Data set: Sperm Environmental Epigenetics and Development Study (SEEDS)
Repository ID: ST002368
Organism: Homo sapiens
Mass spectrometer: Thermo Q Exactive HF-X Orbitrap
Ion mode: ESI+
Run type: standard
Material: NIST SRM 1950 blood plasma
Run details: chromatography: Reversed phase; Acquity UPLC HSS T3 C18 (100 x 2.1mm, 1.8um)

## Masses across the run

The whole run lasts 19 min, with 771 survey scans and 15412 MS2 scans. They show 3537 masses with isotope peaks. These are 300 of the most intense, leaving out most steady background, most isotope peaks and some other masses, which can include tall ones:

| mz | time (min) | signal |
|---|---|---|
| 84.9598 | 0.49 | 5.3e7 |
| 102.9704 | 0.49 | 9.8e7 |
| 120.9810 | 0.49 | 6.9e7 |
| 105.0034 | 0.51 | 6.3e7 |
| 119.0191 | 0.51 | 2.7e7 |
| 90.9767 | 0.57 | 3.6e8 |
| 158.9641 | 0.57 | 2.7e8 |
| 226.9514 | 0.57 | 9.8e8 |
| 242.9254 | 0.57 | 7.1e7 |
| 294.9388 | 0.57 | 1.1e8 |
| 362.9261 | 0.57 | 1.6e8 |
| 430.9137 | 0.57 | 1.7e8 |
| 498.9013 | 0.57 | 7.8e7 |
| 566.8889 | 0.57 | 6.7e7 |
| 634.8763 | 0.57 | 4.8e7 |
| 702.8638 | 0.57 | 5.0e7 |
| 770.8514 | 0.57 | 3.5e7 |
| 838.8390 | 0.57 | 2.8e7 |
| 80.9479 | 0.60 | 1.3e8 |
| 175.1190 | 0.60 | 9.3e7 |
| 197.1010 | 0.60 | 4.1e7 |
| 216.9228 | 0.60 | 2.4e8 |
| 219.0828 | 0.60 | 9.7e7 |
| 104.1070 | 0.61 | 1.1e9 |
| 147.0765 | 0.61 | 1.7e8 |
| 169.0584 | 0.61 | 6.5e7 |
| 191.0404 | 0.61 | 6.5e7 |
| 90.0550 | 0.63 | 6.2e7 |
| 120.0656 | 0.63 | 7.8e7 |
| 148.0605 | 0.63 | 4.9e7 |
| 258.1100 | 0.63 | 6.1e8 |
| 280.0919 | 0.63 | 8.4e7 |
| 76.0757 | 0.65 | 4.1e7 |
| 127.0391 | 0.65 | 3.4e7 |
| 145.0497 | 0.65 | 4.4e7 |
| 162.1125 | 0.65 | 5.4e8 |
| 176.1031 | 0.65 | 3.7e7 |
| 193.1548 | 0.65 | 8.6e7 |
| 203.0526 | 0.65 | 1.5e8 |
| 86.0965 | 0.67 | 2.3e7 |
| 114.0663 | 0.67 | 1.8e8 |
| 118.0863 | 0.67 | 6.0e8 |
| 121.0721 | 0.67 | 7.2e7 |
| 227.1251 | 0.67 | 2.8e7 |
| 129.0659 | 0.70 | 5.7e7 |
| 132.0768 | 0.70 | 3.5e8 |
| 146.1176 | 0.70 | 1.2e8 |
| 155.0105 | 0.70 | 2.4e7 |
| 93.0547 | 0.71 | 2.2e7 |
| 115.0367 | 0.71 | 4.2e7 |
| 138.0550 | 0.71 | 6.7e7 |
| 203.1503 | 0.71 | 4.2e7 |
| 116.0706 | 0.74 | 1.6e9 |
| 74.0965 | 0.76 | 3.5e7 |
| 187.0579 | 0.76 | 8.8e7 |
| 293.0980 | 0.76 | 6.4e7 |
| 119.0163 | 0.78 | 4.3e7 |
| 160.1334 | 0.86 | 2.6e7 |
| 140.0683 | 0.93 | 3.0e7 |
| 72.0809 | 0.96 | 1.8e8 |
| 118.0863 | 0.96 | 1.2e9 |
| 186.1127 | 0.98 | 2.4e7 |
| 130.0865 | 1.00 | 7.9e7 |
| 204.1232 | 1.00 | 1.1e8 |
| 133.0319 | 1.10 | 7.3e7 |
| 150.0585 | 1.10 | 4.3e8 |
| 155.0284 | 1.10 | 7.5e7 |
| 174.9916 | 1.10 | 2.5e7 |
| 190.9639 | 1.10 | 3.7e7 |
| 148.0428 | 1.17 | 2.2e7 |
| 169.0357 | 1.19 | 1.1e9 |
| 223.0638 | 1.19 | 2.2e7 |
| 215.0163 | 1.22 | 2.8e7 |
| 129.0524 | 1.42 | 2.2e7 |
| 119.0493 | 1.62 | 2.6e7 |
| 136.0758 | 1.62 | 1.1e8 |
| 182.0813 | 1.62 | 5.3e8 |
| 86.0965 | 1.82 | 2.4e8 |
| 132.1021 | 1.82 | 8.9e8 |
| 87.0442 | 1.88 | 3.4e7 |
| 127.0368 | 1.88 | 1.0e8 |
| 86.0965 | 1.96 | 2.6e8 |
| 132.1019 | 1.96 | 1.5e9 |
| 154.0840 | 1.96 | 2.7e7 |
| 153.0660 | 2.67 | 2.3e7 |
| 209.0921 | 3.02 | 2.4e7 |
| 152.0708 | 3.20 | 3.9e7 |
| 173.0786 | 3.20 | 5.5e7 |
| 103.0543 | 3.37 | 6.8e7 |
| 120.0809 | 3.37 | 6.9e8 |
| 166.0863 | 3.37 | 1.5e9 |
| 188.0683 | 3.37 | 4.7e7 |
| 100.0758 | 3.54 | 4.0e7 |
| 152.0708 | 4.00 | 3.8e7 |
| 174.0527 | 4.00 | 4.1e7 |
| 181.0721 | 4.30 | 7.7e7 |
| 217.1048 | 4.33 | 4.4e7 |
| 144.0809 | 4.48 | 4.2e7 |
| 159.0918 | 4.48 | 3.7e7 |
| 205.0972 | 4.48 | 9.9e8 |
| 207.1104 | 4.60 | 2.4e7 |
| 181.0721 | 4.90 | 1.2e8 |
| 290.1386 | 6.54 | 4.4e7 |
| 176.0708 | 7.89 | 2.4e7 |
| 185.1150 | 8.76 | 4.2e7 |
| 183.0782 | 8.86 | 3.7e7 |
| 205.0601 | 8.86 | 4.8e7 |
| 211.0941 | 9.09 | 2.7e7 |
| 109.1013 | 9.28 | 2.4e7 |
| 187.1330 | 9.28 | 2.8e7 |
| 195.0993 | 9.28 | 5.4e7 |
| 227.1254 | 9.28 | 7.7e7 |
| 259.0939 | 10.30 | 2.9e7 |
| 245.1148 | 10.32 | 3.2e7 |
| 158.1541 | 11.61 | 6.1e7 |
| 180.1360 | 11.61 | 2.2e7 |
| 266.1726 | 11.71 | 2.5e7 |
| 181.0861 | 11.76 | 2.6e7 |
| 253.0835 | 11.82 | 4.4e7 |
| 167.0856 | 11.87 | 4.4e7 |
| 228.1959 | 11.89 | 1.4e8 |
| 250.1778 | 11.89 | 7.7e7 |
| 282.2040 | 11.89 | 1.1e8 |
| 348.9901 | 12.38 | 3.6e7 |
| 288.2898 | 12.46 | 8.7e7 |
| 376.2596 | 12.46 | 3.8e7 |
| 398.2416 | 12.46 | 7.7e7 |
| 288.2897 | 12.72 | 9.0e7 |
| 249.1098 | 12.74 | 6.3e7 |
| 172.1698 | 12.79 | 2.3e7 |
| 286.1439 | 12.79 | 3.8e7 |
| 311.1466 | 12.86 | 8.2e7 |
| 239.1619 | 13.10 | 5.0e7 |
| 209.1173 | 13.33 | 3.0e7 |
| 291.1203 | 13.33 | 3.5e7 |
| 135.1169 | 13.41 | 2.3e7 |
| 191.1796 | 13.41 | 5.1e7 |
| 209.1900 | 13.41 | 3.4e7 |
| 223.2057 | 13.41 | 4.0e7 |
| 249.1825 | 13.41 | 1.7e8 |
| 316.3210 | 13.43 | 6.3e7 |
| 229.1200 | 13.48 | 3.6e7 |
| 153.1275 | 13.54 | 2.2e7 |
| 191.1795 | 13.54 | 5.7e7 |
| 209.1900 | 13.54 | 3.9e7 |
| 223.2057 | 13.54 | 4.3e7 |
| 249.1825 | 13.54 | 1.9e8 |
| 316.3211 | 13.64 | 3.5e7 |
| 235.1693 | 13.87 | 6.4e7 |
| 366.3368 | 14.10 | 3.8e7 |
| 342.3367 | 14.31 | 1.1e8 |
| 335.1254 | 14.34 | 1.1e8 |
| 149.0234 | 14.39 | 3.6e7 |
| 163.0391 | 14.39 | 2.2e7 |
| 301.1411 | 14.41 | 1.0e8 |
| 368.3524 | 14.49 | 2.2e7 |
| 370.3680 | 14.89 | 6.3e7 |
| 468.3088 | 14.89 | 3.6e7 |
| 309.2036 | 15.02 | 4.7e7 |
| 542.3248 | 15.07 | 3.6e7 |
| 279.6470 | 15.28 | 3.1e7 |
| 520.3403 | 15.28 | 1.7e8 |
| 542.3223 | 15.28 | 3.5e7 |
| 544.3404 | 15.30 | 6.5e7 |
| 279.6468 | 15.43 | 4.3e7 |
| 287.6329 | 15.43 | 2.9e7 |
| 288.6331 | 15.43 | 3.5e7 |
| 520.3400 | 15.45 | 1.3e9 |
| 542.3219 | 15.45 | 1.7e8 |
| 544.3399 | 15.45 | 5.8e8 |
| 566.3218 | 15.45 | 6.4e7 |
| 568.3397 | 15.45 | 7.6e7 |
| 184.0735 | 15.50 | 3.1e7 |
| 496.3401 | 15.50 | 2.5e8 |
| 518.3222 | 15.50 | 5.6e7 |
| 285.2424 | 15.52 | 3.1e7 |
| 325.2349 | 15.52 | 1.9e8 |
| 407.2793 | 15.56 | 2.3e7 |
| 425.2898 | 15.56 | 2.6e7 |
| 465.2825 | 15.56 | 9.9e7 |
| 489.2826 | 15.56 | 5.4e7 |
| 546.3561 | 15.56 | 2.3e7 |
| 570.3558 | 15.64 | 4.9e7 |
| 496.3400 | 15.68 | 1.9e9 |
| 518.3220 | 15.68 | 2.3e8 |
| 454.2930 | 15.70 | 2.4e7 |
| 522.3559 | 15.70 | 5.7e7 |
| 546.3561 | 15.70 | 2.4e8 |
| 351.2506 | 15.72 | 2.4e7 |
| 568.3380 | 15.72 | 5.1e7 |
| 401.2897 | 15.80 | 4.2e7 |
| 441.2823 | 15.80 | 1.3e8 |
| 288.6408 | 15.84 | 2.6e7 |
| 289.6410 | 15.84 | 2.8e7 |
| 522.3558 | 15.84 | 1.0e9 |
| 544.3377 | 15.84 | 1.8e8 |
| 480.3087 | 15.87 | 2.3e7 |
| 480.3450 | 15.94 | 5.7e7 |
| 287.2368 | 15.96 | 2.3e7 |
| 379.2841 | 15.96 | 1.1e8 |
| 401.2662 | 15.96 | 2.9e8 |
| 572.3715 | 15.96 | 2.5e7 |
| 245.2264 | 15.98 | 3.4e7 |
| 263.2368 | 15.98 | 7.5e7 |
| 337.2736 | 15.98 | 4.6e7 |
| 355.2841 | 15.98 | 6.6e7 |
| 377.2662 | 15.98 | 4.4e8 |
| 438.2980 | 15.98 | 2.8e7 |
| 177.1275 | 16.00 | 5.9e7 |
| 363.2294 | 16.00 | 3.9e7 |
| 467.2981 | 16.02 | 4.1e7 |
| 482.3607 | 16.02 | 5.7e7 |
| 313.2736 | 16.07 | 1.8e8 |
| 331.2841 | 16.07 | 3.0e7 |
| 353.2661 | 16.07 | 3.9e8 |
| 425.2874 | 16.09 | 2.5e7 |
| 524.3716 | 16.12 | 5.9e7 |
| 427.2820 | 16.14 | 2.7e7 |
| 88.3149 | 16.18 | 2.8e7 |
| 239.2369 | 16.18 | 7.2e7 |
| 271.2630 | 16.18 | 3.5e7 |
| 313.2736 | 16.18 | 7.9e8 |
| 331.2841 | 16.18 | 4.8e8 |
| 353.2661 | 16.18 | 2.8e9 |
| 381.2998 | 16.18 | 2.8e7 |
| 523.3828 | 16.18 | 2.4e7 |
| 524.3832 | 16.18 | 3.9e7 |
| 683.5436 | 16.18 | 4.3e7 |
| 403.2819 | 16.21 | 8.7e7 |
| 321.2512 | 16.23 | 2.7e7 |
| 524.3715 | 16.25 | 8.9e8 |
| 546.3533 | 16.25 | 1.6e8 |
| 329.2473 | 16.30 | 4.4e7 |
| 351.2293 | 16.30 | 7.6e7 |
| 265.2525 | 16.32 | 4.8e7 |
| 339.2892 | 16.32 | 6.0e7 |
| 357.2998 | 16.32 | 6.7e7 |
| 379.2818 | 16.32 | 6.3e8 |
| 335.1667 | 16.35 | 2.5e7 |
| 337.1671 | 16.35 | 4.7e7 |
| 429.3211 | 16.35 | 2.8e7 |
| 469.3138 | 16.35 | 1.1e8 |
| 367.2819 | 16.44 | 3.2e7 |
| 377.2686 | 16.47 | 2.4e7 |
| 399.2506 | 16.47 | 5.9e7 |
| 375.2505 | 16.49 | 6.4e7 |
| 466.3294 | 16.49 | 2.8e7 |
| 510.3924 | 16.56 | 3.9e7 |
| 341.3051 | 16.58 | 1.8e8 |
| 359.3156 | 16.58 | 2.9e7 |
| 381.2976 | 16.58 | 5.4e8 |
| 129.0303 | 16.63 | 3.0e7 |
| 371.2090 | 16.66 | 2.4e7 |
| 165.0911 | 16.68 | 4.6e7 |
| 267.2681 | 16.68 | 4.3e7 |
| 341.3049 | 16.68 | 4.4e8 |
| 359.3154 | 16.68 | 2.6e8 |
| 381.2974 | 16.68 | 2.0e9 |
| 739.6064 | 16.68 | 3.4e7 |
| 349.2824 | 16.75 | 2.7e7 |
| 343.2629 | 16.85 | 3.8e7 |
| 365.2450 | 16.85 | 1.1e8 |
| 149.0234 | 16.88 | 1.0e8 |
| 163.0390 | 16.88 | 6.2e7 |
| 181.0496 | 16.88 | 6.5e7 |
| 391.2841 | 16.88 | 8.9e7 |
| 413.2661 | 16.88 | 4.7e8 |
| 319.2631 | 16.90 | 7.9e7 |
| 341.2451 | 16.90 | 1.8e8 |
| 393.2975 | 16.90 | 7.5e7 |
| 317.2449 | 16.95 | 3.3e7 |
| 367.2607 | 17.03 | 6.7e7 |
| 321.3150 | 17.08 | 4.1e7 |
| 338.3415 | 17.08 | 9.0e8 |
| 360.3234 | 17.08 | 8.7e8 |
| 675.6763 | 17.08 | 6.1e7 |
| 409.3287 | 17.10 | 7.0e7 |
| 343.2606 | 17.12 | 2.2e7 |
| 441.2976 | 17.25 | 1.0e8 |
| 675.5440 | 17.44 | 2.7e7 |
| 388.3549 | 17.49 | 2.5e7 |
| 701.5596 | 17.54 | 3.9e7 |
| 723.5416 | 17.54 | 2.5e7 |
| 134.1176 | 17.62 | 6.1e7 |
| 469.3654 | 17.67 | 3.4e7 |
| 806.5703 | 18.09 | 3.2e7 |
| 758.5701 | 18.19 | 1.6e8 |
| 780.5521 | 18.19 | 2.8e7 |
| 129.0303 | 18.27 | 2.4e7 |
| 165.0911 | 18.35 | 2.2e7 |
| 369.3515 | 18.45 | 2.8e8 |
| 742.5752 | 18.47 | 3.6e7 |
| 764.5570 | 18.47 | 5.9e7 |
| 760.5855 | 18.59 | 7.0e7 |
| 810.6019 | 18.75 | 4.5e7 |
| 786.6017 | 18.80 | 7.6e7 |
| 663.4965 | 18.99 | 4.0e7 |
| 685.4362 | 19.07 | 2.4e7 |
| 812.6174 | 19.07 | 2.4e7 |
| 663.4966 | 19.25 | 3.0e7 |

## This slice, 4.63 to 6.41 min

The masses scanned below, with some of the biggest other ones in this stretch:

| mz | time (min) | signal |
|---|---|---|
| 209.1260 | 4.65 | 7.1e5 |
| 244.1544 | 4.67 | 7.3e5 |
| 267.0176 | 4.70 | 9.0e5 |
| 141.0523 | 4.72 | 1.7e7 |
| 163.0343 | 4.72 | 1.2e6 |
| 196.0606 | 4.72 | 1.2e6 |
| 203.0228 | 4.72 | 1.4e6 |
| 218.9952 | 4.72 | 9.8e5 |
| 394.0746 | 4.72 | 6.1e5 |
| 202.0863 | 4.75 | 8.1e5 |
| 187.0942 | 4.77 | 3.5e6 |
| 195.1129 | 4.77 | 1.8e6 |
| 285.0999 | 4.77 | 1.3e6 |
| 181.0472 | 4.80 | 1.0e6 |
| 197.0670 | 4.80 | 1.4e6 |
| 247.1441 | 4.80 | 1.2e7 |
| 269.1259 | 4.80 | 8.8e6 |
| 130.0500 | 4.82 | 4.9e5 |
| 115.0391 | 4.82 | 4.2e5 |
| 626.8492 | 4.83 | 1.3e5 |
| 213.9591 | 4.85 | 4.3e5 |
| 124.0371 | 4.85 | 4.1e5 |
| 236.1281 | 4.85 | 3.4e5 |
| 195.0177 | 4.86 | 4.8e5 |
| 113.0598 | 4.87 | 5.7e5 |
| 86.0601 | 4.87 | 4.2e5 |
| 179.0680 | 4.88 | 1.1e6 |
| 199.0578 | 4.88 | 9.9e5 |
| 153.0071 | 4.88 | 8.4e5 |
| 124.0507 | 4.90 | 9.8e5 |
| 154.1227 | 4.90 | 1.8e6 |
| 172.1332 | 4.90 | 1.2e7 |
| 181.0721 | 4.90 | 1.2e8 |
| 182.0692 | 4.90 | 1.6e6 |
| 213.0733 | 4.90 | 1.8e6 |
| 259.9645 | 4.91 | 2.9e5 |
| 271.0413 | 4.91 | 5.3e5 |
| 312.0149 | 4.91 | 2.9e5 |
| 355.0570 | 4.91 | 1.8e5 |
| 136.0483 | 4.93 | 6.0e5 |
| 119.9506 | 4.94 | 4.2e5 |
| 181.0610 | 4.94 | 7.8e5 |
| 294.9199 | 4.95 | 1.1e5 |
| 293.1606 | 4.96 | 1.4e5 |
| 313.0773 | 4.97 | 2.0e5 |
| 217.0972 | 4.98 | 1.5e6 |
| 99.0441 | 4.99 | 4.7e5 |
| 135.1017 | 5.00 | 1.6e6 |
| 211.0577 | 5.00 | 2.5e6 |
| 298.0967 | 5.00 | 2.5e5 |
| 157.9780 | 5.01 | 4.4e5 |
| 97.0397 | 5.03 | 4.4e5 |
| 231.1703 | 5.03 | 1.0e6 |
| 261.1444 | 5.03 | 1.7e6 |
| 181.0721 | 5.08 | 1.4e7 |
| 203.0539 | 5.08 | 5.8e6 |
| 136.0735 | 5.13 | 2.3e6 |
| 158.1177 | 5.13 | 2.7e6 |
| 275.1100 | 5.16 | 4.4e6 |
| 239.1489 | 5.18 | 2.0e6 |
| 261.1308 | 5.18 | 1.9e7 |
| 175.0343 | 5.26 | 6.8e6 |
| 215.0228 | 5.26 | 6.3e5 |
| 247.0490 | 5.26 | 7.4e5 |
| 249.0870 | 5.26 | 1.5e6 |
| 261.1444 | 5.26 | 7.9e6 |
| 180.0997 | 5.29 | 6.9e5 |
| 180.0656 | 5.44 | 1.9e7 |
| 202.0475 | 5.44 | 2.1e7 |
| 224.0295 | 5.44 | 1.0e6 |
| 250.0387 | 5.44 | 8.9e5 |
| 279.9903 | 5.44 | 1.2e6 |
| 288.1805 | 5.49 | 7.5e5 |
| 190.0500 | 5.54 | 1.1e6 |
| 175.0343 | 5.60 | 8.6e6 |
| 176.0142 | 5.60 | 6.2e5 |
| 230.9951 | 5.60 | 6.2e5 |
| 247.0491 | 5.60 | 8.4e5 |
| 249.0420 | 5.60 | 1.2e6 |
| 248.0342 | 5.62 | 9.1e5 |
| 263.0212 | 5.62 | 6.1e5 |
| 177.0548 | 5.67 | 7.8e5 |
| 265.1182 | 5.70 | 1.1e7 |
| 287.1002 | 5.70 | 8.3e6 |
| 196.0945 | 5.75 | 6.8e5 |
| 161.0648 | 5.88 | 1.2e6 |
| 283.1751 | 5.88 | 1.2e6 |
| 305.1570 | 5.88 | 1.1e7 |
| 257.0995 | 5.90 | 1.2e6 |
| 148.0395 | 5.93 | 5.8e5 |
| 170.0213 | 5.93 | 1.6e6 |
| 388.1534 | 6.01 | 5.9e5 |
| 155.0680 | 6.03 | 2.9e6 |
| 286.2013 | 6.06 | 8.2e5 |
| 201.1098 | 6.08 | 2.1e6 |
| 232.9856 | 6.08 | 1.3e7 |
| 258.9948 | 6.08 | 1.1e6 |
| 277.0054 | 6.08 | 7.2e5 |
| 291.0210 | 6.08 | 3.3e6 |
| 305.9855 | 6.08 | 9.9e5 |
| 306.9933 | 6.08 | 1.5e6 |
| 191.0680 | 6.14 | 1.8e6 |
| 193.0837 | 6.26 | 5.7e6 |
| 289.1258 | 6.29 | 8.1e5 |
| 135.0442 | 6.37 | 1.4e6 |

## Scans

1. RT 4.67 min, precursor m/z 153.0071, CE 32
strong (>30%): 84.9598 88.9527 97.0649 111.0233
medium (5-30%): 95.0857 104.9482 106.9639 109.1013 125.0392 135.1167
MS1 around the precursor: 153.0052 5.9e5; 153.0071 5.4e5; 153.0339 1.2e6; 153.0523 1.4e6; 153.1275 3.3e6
Formula: undetermined. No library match. The spectrum may be mixed.

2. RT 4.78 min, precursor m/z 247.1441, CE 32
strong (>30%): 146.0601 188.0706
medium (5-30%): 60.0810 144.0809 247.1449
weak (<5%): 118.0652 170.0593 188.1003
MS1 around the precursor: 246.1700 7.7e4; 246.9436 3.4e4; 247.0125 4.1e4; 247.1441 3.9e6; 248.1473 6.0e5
[M+H]+ of Hypaphorine (C14H18N2O2); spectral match. C[N+](C)(C)C(Cc1c[nH]c2ccccc12)C(=O)[O-].
Fragment ions:
- 60.0810 C3H10N+ protonated trimethylamine
- 118.0652 C8H8N+ from *c1c[nH]c2ccccc12
- 144.0809 C10H10N+
- 146.0601 C9H8NO+
- 170.0593 C11H8NO+
- 188.0706 C11H10NO2+ (loss of C3H9N)
- 247.1449 C14H19N2O2+ (precursor)

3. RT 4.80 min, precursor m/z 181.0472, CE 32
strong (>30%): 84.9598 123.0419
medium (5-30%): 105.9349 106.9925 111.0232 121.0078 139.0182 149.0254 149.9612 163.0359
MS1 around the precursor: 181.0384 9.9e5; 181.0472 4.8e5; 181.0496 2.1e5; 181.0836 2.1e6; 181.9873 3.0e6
Best ion formula, uncertain: C7H10NaO4+. Another ion of the same compound would help confirm this. Some main peaks are unassigned, so the spectrum may be mixed. The spectrum may be mixed.

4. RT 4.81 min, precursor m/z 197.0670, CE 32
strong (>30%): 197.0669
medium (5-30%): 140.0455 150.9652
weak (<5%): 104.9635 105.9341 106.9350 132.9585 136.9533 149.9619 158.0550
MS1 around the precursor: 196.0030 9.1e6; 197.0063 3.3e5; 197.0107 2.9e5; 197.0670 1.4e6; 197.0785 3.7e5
C7H9N4O3+; most likely C7H8N4O3 as [M+H]+. No structure assigned. (p = 0.98).
Fragment ions:
- 140.0455 C5H6N3O2+ (loss of C2H3NO)
- 197.0669 C7H9N4O3+ (precursor)
Ranked candidates for C7H8N4O3 [M+H]+:
- 0.44 1,7-dimethyluric acid, Cn1c(=O)[nH]c2[nH]c(=O)n(C)c2c1=O
- 0.08 Cn1c(=O)c2c(ncn2C)n(O)c1=O (in silico)
- 0.48 something else

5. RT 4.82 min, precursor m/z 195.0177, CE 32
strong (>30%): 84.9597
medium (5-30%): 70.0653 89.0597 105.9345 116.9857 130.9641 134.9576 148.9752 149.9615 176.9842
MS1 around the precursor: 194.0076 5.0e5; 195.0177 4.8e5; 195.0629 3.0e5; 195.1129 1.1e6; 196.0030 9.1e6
Likely inorganic or metal-containing ion. (p = 0.80) The spectrum may be mixed.

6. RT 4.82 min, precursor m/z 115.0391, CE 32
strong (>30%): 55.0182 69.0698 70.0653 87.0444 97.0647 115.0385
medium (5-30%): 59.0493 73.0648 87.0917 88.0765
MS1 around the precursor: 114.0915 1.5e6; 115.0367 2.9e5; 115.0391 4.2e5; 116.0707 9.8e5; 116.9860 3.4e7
Losses from the precursor: CO to 87.0444, C2H4O2 to 55.0182. Fragments with one fitting formula: 87.0444 C4H7O2+, 59.0493 C3H7O+, 55.0182 C3H3O+. Formula: undetermined. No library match. The spectrum may be mixed.

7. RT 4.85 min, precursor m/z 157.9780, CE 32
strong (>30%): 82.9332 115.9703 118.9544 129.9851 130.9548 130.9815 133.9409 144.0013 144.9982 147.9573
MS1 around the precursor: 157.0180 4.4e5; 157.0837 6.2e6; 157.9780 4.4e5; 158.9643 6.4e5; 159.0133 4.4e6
Likely inorganic or metal-containing ion. (p = 0.80) The spectrum may be mixed.

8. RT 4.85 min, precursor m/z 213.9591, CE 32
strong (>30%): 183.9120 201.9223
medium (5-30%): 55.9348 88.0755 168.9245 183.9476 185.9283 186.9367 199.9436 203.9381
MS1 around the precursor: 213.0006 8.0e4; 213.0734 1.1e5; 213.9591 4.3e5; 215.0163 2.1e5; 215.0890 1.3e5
Likely inorganic or metal-containing ion. (p = 0.80)

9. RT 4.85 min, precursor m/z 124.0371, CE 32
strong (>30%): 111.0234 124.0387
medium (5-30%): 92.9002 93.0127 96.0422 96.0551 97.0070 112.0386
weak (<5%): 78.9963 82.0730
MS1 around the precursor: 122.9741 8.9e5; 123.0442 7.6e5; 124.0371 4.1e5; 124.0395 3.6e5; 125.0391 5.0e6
Losses from the precursor: CO to 96.0422. Formula: undetermined. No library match. The spectrum may be mixed.

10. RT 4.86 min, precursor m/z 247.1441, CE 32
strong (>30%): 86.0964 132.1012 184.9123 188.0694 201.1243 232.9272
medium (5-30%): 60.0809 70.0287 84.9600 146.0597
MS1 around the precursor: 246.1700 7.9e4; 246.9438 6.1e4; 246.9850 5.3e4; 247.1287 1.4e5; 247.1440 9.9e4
Fragments with one fitting formula: 146.0597 C9H8NO+, 86.0964 C5H12N+, 70.0287 C3H4NO+, 60.0809 C3H10N+. Often a marker: 86.0964 (leucine or isoleucine immonium); isomers are possible. Formula: undetermined. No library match. The spectrum may be mixed.

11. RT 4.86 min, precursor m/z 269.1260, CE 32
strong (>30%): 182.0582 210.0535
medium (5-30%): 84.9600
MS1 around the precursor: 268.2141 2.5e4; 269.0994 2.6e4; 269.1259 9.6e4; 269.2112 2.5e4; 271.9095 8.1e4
Appears at about the same time as scan 2, and the two masses fit one molecule, C14H18N2O2, as [M+H]+ there and [M+Na]+ here. [M+Na]+ of C14H18N2O2, probably Hypaphorine, C[N+](C)(C)C(Cc1c[nH]c2ccccc12)C(=O)O. This scan alone may not settle the call. (p = 0.76).
Fragment ions:
- 182.0582 C10H9NNaO+ (loss of C4H9NO)
- 210.0535 C11H9NNaO2+ (loss of C3H9N)
Ranked candidates:
- 0.76 Hypaphorine, C[N+](C)(C)C(Cc1c[nH]c2ccccc12)C(=O)O as [M+Na]+
- 0.05 3-(1H-indol-3-yl)-2-(propylamino)propanoic acid, CCCNC(Cc1c[nH]c2ccccc12)C(=O)O as [M+Na]+
- 0.19 something else

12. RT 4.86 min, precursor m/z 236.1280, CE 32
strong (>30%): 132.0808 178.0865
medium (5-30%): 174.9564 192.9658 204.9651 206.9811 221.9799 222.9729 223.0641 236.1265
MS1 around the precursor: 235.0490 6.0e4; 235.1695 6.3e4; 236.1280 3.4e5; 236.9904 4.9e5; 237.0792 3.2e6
[M+H]+ of C13H17NO3; best candidate, uncertain: CC(=O)CC(C)NC(C(=O)O)c1ccccc1. (p = 0.67).
Fragment ions:
- 132.0808 C9H10N+
- 178.0865 C10H12NO2+ (loss of C3H6O)
- 236.1265 C13H18NO3+ (precursor)
Ranked candidates for C13H17NO3 [M+H]+:
- 0.67 CC(=O)CC(C)NC(C(=O)O)c1ccccc1
- 0.33 something else

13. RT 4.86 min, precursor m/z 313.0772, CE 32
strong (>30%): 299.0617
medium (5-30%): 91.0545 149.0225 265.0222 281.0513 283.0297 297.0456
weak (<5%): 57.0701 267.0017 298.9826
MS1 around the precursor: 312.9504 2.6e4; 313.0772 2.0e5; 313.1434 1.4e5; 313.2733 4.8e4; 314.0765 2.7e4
Fragments with one fitting formula: 91.0545 C7H7+. Often a marker: 91.0545 (benzyl or tropylium); isomers are possible. Formula: undetermined. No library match. The spectrum may be mixed.

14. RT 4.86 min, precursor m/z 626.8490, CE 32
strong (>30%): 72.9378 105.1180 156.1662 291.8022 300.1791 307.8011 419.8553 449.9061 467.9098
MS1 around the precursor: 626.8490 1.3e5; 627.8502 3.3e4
Likely inorganic or metal-containing ion. (p = 0.80)

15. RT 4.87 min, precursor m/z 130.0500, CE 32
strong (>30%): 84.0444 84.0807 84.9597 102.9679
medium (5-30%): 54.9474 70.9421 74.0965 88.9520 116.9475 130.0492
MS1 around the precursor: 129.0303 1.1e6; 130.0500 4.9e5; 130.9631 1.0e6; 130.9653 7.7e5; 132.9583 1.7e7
[M+H-H2O]+ of C5H9NO4, probably glutamic acid, NC(CCC(=O)O)C(=O)O. The spectrum may be mixed.

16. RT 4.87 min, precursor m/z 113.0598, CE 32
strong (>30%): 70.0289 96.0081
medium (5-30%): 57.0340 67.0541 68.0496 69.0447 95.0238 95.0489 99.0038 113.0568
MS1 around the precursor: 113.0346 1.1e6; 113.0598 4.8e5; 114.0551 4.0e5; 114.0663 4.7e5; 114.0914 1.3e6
C6H9O2+; most likely C6H8O2 as [M+H]+. No structure assigned. The spectrum may be mixed.

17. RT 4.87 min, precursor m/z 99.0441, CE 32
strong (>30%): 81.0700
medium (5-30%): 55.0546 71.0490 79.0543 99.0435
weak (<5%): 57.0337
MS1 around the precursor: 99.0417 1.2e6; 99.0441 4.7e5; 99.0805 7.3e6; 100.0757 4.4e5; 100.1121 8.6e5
Best ion formula, uncertain: C5H7O2+. This scan alone may not settle the call. The spectrum may be mixed.

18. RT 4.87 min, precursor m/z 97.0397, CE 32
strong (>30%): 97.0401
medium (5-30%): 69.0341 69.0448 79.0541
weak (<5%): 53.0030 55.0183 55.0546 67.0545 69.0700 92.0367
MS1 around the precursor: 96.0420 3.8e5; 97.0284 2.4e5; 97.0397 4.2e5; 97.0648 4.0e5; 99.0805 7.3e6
C4H5N2O+; most likely C4H4N2O as [M+H]+. No structure assigned. The spectrum may be mixed.

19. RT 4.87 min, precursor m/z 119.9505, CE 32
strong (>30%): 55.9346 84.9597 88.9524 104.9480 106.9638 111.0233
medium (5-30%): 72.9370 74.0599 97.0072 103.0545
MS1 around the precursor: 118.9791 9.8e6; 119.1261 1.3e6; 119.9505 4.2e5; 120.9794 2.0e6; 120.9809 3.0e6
Likely inorganic or metal-containing ion. (p = 0.80) The spectrum may be mixed.

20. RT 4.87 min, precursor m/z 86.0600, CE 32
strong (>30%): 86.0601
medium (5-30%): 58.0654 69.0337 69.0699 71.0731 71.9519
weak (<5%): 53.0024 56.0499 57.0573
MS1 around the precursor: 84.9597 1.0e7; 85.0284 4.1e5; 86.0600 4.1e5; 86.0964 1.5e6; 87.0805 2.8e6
C4H8NO+; most likely C4H7NO as [M+H]+. No structure assigned. The spectrum may be mixed.

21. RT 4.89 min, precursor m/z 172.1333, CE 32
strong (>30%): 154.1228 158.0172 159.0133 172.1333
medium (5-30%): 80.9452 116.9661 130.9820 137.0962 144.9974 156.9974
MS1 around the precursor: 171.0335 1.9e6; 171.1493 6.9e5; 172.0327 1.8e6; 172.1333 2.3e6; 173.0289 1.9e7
The ion is C9H18NO2+.

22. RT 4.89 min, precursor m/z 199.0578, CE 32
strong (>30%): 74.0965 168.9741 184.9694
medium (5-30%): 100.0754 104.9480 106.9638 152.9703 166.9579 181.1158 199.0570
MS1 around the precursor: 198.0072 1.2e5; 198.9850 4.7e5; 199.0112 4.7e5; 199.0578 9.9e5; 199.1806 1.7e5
Formula: undetermined. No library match. The spectrum may be mixed.

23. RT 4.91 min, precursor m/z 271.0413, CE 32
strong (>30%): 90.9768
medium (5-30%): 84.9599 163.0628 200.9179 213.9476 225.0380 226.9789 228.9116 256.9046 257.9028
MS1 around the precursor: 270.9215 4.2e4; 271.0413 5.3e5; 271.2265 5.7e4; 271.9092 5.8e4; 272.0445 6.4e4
Likely inorganic or metal-containing ion. (p = 0.80)

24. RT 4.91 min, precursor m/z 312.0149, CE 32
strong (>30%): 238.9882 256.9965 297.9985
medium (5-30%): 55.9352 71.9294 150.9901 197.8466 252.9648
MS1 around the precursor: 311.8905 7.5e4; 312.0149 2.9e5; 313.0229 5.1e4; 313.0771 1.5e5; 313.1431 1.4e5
Formula candidates: C10H11NNaO7S+ 0.13. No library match.

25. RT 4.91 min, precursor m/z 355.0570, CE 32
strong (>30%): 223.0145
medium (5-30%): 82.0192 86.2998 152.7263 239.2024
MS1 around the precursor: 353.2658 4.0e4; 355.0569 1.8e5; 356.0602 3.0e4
[M+Na]+ of C12H16N2O7S; best candidate, uncertain: COC(=O)Cc1cn(C2OC(CO)C(O)C2O)c(=S)[nH]c1=O. (p = 0.69).
Fragment ions:
- 223.0145 C7H8N2NaO3S+
Ranked candidates for C12H16N2O7S [M+Na]+:
- 0.69 COC(=O)Cc1cn(C2OC(CO)C(O)C2O)c(=S)[nH]c1=O
- 0.31 something else

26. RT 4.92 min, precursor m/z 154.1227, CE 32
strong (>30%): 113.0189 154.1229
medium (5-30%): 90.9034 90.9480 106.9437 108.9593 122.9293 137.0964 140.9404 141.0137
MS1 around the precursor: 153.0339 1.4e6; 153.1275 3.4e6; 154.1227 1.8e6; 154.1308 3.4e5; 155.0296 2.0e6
The ion is C9H16NO+. Some main peaks are unassigned, so the spectrum may be mixed.

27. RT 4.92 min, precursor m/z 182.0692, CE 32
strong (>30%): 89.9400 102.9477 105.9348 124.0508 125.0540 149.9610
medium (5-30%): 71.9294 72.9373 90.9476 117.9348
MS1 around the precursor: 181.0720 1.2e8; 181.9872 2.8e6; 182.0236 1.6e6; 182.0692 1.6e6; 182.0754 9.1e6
Fragments with one fitting formula: 124.0508 C5H6N3O+. Formula: undetermined. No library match. The spectrum may be mixed.

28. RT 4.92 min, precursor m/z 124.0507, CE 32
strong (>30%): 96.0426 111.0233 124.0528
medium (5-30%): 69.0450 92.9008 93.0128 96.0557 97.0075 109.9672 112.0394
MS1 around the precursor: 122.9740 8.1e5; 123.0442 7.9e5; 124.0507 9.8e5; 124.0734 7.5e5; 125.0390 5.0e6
The ion is C5H6N3O+. May be an in-source fragment. Some main peaks are unassigned, so the spectrum may be mixed. The spectrum may be mixed.

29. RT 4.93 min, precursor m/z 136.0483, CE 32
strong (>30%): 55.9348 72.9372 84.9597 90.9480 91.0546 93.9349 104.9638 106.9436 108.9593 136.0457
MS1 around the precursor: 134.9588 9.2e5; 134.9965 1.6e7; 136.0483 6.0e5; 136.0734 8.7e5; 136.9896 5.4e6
The ion is C4H7N3NaO+. Another ion of the same compound would help confirm this. The spectrum may be mixed.

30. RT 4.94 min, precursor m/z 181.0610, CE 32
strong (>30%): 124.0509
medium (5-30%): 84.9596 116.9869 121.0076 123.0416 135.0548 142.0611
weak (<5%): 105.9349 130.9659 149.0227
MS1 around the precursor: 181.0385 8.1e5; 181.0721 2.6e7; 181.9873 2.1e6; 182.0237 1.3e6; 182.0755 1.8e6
Fragments with one fitting formula: 124.0509 C5H6N3O+. Formula: undetermined. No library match. The spectrum may be mixed.

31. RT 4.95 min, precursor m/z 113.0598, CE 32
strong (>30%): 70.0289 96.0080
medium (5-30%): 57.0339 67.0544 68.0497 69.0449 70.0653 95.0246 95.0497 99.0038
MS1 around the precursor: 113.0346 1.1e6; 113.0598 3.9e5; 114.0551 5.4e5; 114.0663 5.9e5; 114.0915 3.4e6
Fragments with one fitting formula: 95.0497 C6H7O+, 70.0289 C3H4NO+, 69.0449 C3H5N2+, 68.0497 C4H6N+, 67.0544 C5H7+, 57.0339 C3H5O+. Formula: undetermined. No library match. The spectrum may be mixed.

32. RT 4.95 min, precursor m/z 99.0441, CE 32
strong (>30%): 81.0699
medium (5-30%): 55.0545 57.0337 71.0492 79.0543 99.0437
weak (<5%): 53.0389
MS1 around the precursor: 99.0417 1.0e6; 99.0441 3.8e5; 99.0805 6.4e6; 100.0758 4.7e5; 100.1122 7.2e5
C5H7O2+; most likely C5H6O2 as [M+H]+. No structure assigned. The spectrum may be mixed.

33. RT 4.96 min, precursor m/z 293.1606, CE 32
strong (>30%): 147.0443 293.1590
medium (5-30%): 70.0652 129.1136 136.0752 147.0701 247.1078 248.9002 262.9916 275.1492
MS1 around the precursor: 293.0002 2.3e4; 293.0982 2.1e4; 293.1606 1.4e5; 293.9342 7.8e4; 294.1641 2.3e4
Losses from the precursor: H2O to 275.1492. Formula candidates: C14H21N4O3+ 0.68. The first would be C14H20N4O3 as [M+H]+. Assuming C14H21N4O3+: peaks explained: 247.1078 C13H15N2O3+, 147.0443 C9H7O2+, 136.0752 C8H10NO+, 129.1136 C5H13N4+, 70.0652 C4H8N+. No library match.

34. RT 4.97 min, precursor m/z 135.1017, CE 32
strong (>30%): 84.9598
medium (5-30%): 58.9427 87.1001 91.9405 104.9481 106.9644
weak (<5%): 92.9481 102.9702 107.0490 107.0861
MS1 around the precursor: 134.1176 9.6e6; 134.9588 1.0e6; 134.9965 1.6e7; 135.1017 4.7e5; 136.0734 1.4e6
Best ion formula, uncertain: C6H15O3+. This spectrum alone may not be enough to confirm it. Some main peaks are unassigned, so the spectrum may be mixed. The spectrum may be mixed.

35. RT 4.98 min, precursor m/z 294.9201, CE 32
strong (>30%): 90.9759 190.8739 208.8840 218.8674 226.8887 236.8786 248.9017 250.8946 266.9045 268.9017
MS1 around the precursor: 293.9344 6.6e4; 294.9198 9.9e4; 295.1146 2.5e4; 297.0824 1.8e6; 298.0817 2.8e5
Likely inorganic or metal-containing ion. (p = 0.80)

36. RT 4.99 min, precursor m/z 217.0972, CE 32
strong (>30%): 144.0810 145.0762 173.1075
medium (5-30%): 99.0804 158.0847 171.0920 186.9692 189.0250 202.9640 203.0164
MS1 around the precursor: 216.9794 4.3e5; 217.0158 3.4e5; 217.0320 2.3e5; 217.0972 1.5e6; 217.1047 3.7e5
Losses from the precursor: CO2 to 173.1075. Formula candidates: C12H13N2O2+ 0.89. The first would be C12H12N2O2 as [M+H]+. Assuming C12H13N2O2+: fragment formulas: 173.1075 C11H13N2+, 171.0920 C11H11N2+, 145.0762 C9H9N2+, 144.0810 C10H10N+. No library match. The spectrum may be mixed.

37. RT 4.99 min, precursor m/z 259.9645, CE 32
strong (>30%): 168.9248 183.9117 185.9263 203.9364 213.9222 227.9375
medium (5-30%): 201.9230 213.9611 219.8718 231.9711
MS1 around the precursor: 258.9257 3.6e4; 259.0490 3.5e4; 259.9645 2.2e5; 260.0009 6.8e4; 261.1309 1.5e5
Likely inorganic or metal-containing ion. (p = 0.80)

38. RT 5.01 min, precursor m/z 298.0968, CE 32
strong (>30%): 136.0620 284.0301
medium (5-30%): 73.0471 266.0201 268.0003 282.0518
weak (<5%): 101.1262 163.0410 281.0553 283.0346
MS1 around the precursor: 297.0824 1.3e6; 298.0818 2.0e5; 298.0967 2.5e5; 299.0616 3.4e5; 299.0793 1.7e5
[M+H]+ of C11H15N5O3S, probably 5'-methylthioadenosine, CSCC1OC(n2cnc3c(N)ncnc32)C(O)C1O. (p = 0.83) The spectrum may be mixed.
Fragment ions:
- 136.0620 C5H6N5+ protonated adenine
Ranked candidates for C11H15N5O3S [M+H]+:
- 0.83 5'-methylthioadenosine, CSCC1OC(n2cnc3c(N)ncnc32)C(O)C1O
- 0.17 something else

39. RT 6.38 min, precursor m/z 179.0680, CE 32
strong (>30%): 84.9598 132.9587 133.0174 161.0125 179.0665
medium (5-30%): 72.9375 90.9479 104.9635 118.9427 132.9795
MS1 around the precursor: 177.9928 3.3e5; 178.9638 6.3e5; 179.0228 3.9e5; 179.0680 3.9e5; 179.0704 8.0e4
Best ion formula, uncertain: C8H12NaO3+. Another ion of the same compound would help confirm this. Some main peaks are unassigned, so the spectrum may be mixed. The spectrum may be mixed.

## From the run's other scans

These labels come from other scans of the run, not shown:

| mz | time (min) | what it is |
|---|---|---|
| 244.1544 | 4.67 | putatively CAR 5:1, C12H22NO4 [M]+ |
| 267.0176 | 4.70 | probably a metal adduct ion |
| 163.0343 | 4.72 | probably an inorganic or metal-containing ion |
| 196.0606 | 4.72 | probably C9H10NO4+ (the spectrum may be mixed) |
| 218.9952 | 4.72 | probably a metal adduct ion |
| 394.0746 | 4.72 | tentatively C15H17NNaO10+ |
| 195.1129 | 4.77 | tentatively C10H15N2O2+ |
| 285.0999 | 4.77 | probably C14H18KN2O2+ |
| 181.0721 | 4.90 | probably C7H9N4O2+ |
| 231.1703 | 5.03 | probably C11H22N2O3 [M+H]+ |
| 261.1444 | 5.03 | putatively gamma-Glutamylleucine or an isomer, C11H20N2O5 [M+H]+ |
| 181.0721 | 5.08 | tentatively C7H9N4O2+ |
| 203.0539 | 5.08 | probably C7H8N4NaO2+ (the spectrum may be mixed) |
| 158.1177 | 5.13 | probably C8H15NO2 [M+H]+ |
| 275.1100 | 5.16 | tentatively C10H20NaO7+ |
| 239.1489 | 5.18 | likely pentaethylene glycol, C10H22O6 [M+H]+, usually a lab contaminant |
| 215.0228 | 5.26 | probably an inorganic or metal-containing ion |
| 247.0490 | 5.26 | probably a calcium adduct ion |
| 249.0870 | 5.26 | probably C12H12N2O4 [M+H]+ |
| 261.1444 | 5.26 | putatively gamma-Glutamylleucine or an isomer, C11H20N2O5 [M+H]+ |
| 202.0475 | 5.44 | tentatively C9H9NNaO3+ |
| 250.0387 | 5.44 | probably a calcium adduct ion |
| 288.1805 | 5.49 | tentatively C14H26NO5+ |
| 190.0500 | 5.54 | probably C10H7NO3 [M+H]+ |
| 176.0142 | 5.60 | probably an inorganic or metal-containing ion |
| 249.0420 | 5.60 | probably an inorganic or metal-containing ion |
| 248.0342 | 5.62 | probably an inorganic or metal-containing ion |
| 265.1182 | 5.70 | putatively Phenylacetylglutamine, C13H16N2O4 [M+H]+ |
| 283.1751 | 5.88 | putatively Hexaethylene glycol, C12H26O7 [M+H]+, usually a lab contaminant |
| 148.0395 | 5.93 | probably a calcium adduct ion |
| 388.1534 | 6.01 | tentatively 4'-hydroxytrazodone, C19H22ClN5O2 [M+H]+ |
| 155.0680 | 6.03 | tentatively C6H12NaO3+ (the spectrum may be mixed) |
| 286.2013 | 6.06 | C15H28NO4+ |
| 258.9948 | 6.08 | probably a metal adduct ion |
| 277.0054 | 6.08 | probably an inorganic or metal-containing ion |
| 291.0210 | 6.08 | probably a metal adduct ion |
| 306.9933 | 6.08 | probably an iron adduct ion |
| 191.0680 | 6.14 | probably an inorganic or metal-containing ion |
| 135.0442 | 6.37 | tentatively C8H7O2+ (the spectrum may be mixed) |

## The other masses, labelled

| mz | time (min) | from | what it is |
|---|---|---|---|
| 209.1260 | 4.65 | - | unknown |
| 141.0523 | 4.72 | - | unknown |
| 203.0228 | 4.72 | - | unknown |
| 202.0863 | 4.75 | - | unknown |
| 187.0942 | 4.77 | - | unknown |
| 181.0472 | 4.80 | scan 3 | tentatively C7H10NaO4+ (the spectrum may be mixed) |
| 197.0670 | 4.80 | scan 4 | probably C7H8N4O3 [M+H]+ |
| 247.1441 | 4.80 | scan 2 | putatively Hypaphorine, C14H18N2O2 [M+H]+ |
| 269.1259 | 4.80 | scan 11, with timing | probably [M+Na]+ of the molecule that gives 247.1441 (putatively Hypaphorine) |
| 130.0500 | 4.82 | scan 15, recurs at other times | likely glutamic acid, C5H9NO4 [M+H-H2O]+ (the spectrum may be mixed) (perhaps background, or a peak's tail) |
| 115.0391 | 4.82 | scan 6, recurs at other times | unknown (perhaps background, or a peak's tail) |
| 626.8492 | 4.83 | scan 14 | probably an inorganic or metal-containing ion |
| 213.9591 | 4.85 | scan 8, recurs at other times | probably an inorganic or metal-containing ion (perhaps background, or a peak's tail) |
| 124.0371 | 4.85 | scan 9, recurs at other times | unknown (perhaps background, or a peak's tail) |
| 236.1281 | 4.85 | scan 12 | tentatively CC(=O)CC(C)NC(C(=O)O)c1ccccc1, C13H17NO3 [M+H]+ |
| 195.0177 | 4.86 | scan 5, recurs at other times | probably an inorganic or metal-containing ion (perhaps background, or a peak's tail) |
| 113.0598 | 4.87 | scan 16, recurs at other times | probably C6H8O2 [M+H]+ (the spectrum may be mixed) (perhaps background, or a peak's tail) |
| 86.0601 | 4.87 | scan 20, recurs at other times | probably C4H7NO [M+H]+ (the spectrum may be mixed) (perhaps background, or a peak's tail) |
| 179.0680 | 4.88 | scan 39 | tentatively C8H12NaO3+ (the spectrum may be mixed) |
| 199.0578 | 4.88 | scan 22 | unknown |
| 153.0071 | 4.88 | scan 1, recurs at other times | unknown (perhaps background, or a peak's tail) |
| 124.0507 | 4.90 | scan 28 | probably C5H6N3O+ (the spectrum may be mixed) |
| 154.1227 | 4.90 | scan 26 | probably C9H16NO+ (the spectrum may be mixed) |
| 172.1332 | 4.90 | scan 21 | probably C9H18NO2+ |
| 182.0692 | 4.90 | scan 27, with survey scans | probably an isotope peak of 181.0721 |
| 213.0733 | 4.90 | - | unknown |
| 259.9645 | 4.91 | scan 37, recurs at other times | probably an inorganic or metal-containing ion (perhaps background, or a peak's tail) |
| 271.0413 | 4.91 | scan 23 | probably an inorganic or metal-containing ion |
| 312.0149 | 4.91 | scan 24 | unknown |
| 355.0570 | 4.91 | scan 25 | tentatively COC(=O)Cc1cn(C2OC(CO)C(O)C2O)c(=S)[nH]c1=O, C12H16N2O7S [M+Na]+ |
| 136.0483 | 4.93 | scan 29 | probably C4H7N3NaO+ (the spectrum may be mixed) |
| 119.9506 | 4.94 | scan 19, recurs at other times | probably an inorganic or metal-containing ion (perhaps background, or a peak's tail) |
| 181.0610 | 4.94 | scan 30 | unknown |
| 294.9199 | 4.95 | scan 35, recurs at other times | probably an inorganic or metal-containing ion (perhaps background, or a peak's tail) |
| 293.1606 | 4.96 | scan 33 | unknown |
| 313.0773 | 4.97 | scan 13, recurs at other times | unknown (perhaps background, or a peak's tail) |
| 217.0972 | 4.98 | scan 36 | unknown |
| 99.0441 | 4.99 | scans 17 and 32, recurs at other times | probably C5H6O2 [M+H]+ (the spectrum may be mixed) (perhaps background, or a peak's tail) |
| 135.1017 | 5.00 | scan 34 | tentatively C6H15O3+ (the spectrum may be mixed) |
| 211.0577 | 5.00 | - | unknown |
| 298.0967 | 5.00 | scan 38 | likely 5'-methylthioadenosine, C11H15N5O3S [M+H]+ (the spectrum may be mixed) |
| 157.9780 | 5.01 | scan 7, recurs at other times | probably an inorganic or metal-containing ion (perhaps background, or a peak's tail) |
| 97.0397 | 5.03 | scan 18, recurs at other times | probably C4H4N2O [M+H]+ (the spectrum may be mixed) (perhaps background, or a peak's tail) |
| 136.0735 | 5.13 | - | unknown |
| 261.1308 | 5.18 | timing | probably [M+Na]+ of the molecule that gives 239.1489 (likely pentaethylene glycol), usually a lab contaminant |
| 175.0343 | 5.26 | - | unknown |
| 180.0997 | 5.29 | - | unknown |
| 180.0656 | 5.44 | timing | probably [M+H]+ of the molecule that gives 202.0475 (tentatively C9H9NO3) |
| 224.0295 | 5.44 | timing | probably [M+2Na-H]+ of the molecule that gives 202.0475 (tentatively C9H9NO3) |
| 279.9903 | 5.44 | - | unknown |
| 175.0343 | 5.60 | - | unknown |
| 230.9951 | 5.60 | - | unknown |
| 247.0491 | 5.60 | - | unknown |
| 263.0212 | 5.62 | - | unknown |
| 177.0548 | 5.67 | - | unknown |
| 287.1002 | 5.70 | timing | probably [M+Na]+ of the molecule that gives 265.1182 (putatively Phenylacetylglutamine) |
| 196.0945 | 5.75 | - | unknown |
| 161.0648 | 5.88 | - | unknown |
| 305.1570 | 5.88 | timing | probably [M+Na]+ of the molecule that gives 283.1751 (putatively Hexaethylene glycol), usually a lab contaminant |
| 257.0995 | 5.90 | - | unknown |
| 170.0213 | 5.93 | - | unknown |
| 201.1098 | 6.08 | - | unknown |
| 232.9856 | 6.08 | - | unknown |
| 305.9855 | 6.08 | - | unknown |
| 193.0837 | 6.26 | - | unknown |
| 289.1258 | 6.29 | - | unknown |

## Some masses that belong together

- At 4.80 min, 2 masses probably come from one molecule, putatively Hypaphorine (C14H18N2O2): 247.1441 [M+H]+ and 269.1259 [M+Na]+.
- At 5.18 min, 2 masses probably come from one molecule, likely pentaethylene glycol (C10H22O6), usually a lab contaminant: 239.1489 [M+H]+ and 261.1308 [M+Na]+.
- At 5.44 min, 3 masses probably come from one molecule, C9H9NO3: 202.0475 [M+Na]+, 180.0656 [M+H]+ and 224.0295 [M+2Na-H]+.
- At 5.70 min, 2 masses probably come from one molecule, putatively Phenylacetylglutamine (C13H16N2O4): 265.1182 [M+H]+ and 287.1002 [M+Na]+.
- At 5.88 min, 2 masses probably come from one molecule, putatively Hexaethylene glycol (C12H26O7), usually a lab contaminant: 283.1751 [M+H]+ and 305.1570 [M+Na]+.